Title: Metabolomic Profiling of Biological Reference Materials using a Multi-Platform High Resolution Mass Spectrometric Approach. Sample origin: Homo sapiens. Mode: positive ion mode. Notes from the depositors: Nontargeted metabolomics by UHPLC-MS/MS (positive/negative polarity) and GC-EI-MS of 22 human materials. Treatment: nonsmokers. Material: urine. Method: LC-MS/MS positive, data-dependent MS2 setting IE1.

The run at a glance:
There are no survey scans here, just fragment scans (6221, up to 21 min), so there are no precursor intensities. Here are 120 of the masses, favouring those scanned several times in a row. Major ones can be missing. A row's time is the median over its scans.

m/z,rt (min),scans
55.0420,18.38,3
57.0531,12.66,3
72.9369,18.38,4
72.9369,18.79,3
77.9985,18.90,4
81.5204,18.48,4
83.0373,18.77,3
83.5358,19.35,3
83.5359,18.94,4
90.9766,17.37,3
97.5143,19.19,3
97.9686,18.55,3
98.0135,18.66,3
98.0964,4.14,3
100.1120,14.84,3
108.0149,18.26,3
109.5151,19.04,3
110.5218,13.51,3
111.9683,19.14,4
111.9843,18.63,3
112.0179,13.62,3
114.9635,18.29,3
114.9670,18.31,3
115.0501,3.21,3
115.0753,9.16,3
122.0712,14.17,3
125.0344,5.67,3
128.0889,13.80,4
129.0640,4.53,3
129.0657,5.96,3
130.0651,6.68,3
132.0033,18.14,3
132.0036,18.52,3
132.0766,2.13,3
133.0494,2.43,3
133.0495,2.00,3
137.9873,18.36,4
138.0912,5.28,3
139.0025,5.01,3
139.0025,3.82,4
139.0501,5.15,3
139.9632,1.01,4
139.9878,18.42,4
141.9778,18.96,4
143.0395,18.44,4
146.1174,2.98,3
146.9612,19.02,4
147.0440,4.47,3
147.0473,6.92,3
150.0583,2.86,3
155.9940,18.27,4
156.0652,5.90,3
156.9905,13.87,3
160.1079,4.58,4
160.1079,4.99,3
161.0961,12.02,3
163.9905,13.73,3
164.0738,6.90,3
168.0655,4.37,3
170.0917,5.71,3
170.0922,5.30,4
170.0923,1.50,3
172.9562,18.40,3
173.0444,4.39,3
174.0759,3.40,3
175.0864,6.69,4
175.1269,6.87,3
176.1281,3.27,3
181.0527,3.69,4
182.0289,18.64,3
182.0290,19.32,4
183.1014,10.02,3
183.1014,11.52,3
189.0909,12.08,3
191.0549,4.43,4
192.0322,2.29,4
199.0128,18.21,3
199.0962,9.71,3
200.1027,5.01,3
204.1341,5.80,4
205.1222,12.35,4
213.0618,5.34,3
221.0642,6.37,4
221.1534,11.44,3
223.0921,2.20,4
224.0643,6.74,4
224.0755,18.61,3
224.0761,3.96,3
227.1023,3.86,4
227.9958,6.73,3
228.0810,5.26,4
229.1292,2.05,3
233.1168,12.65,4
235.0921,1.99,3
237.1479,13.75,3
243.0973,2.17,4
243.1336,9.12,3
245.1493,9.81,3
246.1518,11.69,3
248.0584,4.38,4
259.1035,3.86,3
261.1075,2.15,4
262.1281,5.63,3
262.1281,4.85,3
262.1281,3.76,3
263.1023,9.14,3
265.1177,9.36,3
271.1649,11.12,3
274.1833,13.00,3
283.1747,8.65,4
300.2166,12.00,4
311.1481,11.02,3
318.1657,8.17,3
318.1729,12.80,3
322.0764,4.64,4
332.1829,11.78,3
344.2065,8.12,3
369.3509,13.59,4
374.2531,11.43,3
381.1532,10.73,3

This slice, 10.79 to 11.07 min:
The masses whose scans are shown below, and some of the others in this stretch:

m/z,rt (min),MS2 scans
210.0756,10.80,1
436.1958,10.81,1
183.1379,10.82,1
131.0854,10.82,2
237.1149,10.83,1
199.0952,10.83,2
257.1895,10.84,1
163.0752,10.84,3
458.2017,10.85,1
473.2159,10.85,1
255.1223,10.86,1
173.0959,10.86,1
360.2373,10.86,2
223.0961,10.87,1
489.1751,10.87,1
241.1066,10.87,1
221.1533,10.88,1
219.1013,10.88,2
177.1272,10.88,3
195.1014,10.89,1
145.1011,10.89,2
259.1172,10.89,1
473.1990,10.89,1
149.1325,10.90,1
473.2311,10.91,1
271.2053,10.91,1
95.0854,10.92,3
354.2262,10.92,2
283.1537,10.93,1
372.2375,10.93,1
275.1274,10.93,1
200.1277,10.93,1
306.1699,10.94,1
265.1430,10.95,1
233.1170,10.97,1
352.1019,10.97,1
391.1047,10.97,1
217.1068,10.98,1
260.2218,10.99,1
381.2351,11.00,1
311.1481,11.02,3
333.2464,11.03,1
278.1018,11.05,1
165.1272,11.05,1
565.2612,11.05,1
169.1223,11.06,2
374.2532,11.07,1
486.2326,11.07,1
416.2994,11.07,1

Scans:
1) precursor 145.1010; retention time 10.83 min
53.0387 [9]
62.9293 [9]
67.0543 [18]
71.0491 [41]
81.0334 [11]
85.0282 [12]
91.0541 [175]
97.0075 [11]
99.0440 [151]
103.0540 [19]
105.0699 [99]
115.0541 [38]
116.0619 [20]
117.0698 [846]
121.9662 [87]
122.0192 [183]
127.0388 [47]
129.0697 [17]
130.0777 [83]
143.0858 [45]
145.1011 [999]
Assigned ions: 117.0698 C9H9+, 105.0699 C8H9+, 91.0541 C7H7+. Ion formula C11H13+; adduct and structure open.

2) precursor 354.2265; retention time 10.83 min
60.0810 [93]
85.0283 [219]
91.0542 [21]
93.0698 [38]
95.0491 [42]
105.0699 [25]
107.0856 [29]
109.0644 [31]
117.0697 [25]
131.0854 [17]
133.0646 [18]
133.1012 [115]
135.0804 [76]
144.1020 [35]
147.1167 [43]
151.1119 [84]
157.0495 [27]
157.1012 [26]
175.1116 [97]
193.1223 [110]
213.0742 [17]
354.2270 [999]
Fragment formulas: 193.1223 C12H17O2+, 175.1116 C12H15O+, 151.1119 C10H15O+, 133.1012 C10H13+, 85.0283 C4H5O2+, 60.0810 C3H10N+. Fragments are those of a acylcarnitine. Mass fits CAR 12:3;O, C19H31NO5, as [M+H]+.

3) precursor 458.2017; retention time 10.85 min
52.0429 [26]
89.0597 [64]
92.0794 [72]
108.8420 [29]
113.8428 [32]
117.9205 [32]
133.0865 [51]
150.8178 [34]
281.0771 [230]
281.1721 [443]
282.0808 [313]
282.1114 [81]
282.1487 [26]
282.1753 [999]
Ion formula C21H32NO10+; adduct and structure open. A better scan would help confirm this.

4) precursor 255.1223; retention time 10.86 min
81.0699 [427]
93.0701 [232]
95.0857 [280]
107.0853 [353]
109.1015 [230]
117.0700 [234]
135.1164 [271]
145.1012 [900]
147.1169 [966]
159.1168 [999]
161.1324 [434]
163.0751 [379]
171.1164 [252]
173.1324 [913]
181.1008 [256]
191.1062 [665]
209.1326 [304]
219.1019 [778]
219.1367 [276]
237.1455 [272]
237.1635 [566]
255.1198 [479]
Neutral losses: 2 H2O to 219.1019, CH2O2 + H2O to 191.1062, C6H10O5 to 93.0701. Best ion formula, uncertain: C13H19O5+.

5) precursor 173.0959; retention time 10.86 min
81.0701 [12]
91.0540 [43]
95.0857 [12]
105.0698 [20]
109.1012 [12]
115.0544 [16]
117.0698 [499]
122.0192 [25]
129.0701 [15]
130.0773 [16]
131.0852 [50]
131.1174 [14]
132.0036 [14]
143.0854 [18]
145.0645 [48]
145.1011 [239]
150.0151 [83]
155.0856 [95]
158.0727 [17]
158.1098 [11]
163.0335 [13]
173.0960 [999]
Fragment formulas: 155.0856 C12H11+, 145.1011 C11H13+, 117.0698 C9H9+. Ion formula C12H13O+; adduct and structure open. May be an in-source fragment.

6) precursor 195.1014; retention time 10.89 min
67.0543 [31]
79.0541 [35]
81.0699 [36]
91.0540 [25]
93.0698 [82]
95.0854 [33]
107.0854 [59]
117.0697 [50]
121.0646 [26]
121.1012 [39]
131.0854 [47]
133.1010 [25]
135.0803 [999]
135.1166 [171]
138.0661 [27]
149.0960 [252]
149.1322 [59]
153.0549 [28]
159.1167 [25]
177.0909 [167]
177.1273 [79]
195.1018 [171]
Ion formula C11H15O3+; adduct and structure open.

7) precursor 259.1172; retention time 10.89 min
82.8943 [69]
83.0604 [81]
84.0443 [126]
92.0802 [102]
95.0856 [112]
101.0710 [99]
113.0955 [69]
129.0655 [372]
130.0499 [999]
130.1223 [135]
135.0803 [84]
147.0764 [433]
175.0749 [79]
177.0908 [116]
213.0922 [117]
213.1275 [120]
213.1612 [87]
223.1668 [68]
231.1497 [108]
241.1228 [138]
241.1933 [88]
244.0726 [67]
Ion formula C12H19O6+; adduct and structure open. Another ion of the same compound would help confirm this.

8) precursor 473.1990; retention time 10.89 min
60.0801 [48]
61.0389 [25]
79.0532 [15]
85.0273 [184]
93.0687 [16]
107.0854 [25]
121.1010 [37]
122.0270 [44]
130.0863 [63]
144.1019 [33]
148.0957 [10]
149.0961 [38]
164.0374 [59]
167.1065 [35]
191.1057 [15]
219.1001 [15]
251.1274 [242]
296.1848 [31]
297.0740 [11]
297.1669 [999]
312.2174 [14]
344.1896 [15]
Neutral losses: C6H8O6 to 297.1669. Assigned product ions: 297.1669 C14H26NaO5+, 251.1274 C14H19O4+. Best ion formula, uncertain: C20H34NaO11+.

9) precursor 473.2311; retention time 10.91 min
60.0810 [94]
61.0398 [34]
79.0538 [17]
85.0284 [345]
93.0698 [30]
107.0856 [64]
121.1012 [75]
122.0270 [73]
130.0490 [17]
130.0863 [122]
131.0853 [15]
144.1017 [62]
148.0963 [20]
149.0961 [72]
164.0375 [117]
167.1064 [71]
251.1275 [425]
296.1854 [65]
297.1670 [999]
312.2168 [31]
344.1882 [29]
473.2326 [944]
Assigned product ions: 297.1670 C20H25S+, 251.1275 C14H19O4+, 85.0284 C4H5O2+. Best ion formula, uncertain: C22H37N2O7S+.
Possible structures for C22H36N2O7S [M+H]+ (probability): CCC=CCC=CC(CC(=O)OC(CC(=O)[O-])C[N+](C)(C)C)SCC(NC(C)=O)C(=O)O (in silico), p=13%; not listed, p=87%

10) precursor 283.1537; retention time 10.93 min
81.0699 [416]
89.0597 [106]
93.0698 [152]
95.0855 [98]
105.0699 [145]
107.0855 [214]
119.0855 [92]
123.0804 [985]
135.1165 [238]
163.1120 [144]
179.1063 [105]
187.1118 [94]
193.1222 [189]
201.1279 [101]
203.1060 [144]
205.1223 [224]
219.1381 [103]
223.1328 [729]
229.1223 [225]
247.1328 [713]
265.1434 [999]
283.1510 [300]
Ion formula C15H23O5+; adduct and structure open.

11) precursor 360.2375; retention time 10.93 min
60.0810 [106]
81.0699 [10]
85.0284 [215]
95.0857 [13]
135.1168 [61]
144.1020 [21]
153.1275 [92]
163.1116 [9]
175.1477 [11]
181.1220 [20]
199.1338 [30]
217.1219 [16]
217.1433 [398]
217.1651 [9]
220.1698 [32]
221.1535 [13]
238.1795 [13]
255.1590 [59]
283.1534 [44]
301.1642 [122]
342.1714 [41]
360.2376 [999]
CAR 11:1;O2, C18H33NO6, [M+H]+; acylcarnitine by its class-specific fragments. Only the carbons, unsaturation and extra oxygens of the chain are known.

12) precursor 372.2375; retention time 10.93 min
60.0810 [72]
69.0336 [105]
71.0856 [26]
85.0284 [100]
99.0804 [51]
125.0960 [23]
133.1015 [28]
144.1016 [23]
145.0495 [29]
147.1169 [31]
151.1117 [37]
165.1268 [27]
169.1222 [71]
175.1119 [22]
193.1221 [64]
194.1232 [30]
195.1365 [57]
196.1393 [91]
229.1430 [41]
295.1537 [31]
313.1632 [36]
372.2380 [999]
Assigned ions: 85.0284 C4H5O2+, 69.0336 C4H5O+. [M+H]+ of CAR 12:2;O2, C19H33NO6 (rule-based lipid annotation). The places of the oxygens and of any double bond are not determined.

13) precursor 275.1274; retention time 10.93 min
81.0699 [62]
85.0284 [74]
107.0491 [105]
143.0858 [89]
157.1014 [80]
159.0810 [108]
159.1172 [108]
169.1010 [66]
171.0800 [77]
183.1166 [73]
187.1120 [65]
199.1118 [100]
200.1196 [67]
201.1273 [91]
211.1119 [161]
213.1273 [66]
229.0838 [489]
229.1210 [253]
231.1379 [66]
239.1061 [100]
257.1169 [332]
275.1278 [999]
Neutral losses: H2O to 257.1169, 2 H2O to 239.1061, CH2O2 to 229.1210, CH2O2 + H2O to 211.1119. Assigned product ions: 257.1169 C16H17O3+, 211.1119 C15H15O+. Ion formula C16H19O4+; adduct and structure open.

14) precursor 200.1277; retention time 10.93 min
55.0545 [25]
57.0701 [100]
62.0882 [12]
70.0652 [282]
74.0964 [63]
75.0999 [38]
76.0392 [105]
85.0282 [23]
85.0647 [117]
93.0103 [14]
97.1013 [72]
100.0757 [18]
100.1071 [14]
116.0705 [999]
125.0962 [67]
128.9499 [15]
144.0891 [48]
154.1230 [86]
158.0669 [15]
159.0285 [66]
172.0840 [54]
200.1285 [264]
Assigned product ions: 154.1230 C9H16NO+, 116.0705 C5H10NO2+, 85.0647 C5H9O+, 76.0392 C2H6NO2+, 70.0652 C4H8N+, 57.0701 C4H9+. Ion formula C10H18NO3+; adduct and structure open. Likely class: Carboxylic acids and derivatives.

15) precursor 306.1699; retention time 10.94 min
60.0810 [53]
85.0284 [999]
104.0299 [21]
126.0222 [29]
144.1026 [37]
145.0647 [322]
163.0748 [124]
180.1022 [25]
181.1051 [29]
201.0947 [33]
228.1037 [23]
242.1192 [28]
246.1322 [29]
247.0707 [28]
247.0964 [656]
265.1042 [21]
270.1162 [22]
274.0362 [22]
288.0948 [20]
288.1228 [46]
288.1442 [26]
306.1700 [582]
Assigned ions: 247.0964 C14H15O4+, 85.0284 C4H5O2+. Ion formula C17H24NO4+; adduct and structure open.

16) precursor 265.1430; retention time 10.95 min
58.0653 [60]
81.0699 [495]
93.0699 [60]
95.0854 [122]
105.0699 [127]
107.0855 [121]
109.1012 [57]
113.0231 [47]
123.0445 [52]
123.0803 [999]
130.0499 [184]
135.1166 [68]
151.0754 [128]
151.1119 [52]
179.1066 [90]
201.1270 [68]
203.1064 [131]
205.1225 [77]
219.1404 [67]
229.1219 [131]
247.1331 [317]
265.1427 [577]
Peaks explained: 247.1331 C15H19O3+, 123.0803 C8H11O+, 81.0699 C6H9+. Ion formula C15H21O4+; adduct and structure open.

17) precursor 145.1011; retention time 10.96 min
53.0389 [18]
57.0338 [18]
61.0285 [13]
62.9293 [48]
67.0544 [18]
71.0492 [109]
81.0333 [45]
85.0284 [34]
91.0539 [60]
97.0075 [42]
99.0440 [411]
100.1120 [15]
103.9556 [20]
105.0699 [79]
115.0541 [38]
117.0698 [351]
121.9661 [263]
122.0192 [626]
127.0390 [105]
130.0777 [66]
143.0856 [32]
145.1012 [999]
Neutral losses: C2H4 to 117.0698. Assigned ions: 117.0698 C9H9+, 115.0541 C9H7+, 105.0699 C8H9+, 91.0539 C7H7+. Best ion formula, uncertain: C11H13+.

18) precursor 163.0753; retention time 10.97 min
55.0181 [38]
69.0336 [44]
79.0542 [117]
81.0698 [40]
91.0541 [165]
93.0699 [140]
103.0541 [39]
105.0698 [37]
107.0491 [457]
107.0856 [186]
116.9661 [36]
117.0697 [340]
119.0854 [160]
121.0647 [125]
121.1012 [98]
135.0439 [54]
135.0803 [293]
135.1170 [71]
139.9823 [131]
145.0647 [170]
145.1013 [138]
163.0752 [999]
Assigned ions: 117.0697 C9H9+, 107.0491 C7H7O+. Ion formula C10H11O2+; adduct and structure open. May be an in-source fragment.

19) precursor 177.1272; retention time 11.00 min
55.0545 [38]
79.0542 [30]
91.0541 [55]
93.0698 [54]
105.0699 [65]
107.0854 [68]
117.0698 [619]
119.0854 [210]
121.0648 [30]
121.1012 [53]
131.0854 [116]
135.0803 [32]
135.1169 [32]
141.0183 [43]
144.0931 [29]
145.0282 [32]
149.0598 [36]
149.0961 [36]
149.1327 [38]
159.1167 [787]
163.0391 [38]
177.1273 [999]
Assigned product ions: 159.1167 C12H15+, 117.0698 C9H9+. Ion formula C12H17O+; adduct and structure open.

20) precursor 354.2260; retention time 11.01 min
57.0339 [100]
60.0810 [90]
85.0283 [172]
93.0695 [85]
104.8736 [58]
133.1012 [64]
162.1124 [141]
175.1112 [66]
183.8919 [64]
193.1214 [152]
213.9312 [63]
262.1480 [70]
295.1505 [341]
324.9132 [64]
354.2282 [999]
Elutes with scan 12, and together they fit one molecule, C19H33NO6, as [M+H]+ there and [M+H-H2O]+ here. From this scan alone: Fragment formulas: 193.1214 C12H17O2+, 85.0283 C4H5O2+. CAR 12:3;O, C19H31NO5, [M+H]+; acylcarnitine by its class-specific fragments.

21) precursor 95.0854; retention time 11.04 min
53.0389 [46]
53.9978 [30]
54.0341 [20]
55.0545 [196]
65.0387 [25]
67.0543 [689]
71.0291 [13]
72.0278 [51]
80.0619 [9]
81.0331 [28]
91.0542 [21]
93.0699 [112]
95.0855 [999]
Assigned ions: 67.0543 C5H7+, 55.0545 C4H7+. Ion formula C7H11+; adduct and structure open.

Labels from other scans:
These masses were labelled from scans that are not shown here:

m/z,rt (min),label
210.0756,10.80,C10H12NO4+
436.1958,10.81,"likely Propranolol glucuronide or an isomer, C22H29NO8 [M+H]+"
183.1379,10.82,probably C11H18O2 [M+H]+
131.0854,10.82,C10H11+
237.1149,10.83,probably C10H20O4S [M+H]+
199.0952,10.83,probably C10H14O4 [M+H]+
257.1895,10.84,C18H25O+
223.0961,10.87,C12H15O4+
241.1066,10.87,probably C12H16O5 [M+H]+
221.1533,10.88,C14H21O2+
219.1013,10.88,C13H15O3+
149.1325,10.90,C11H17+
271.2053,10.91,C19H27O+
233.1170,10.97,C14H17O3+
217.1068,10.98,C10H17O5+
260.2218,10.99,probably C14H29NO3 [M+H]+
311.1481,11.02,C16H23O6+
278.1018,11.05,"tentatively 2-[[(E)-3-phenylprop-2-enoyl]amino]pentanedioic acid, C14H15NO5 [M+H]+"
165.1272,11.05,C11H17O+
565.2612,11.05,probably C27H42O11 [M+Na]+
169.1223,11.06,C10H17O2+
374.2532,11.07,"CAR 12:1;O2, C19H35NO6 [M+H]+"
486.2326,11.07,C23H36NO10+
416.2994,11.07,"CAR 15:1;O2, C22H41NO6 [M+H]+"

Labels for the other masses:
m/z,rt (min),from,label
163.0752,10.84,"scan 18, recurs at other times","C10H11O2+ (perhaps background, or a peak's tail)"
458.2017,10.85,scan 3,probably C21H32NO10+
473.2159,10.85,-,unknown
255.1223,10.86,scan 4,tentatively C13H19O5+
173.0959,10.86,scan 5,C12H13O+
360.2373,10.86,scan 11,"CAR 11:1;O2, C18H33NO6 [M+H]+"
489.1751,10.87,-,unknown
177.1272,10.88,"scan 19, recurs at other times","C12H17O+ (perhaps background, or a peak's tail)"
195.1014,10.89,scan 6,C11H15O3+
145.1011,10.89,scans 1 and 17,C11H13+
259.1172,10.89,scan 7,probably C12H19O6+
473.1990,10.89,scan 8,tentatively C20H34NaO11+
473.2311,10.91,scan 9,tentatively C22H37N2O7S+
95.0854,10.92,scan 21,C7H11+
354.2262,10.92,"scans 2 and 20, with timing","CAR 12:3;O, C19H31NO5 [M+H]+, though it may just be [M+H-H2O]+ of the molecule that gives 372.2375 (CAR 12:2;O2)"
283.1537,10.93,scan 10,C15H23O5+
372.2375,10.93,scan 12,"CAR 12:2;O2, C19H33NO6 [M+H]+"
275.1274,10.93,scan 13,C16H19O4+
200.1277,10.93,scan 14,C10H18NO3+
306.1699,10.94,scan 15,C17H24NO4+
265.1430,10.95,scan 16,C15H21O4+
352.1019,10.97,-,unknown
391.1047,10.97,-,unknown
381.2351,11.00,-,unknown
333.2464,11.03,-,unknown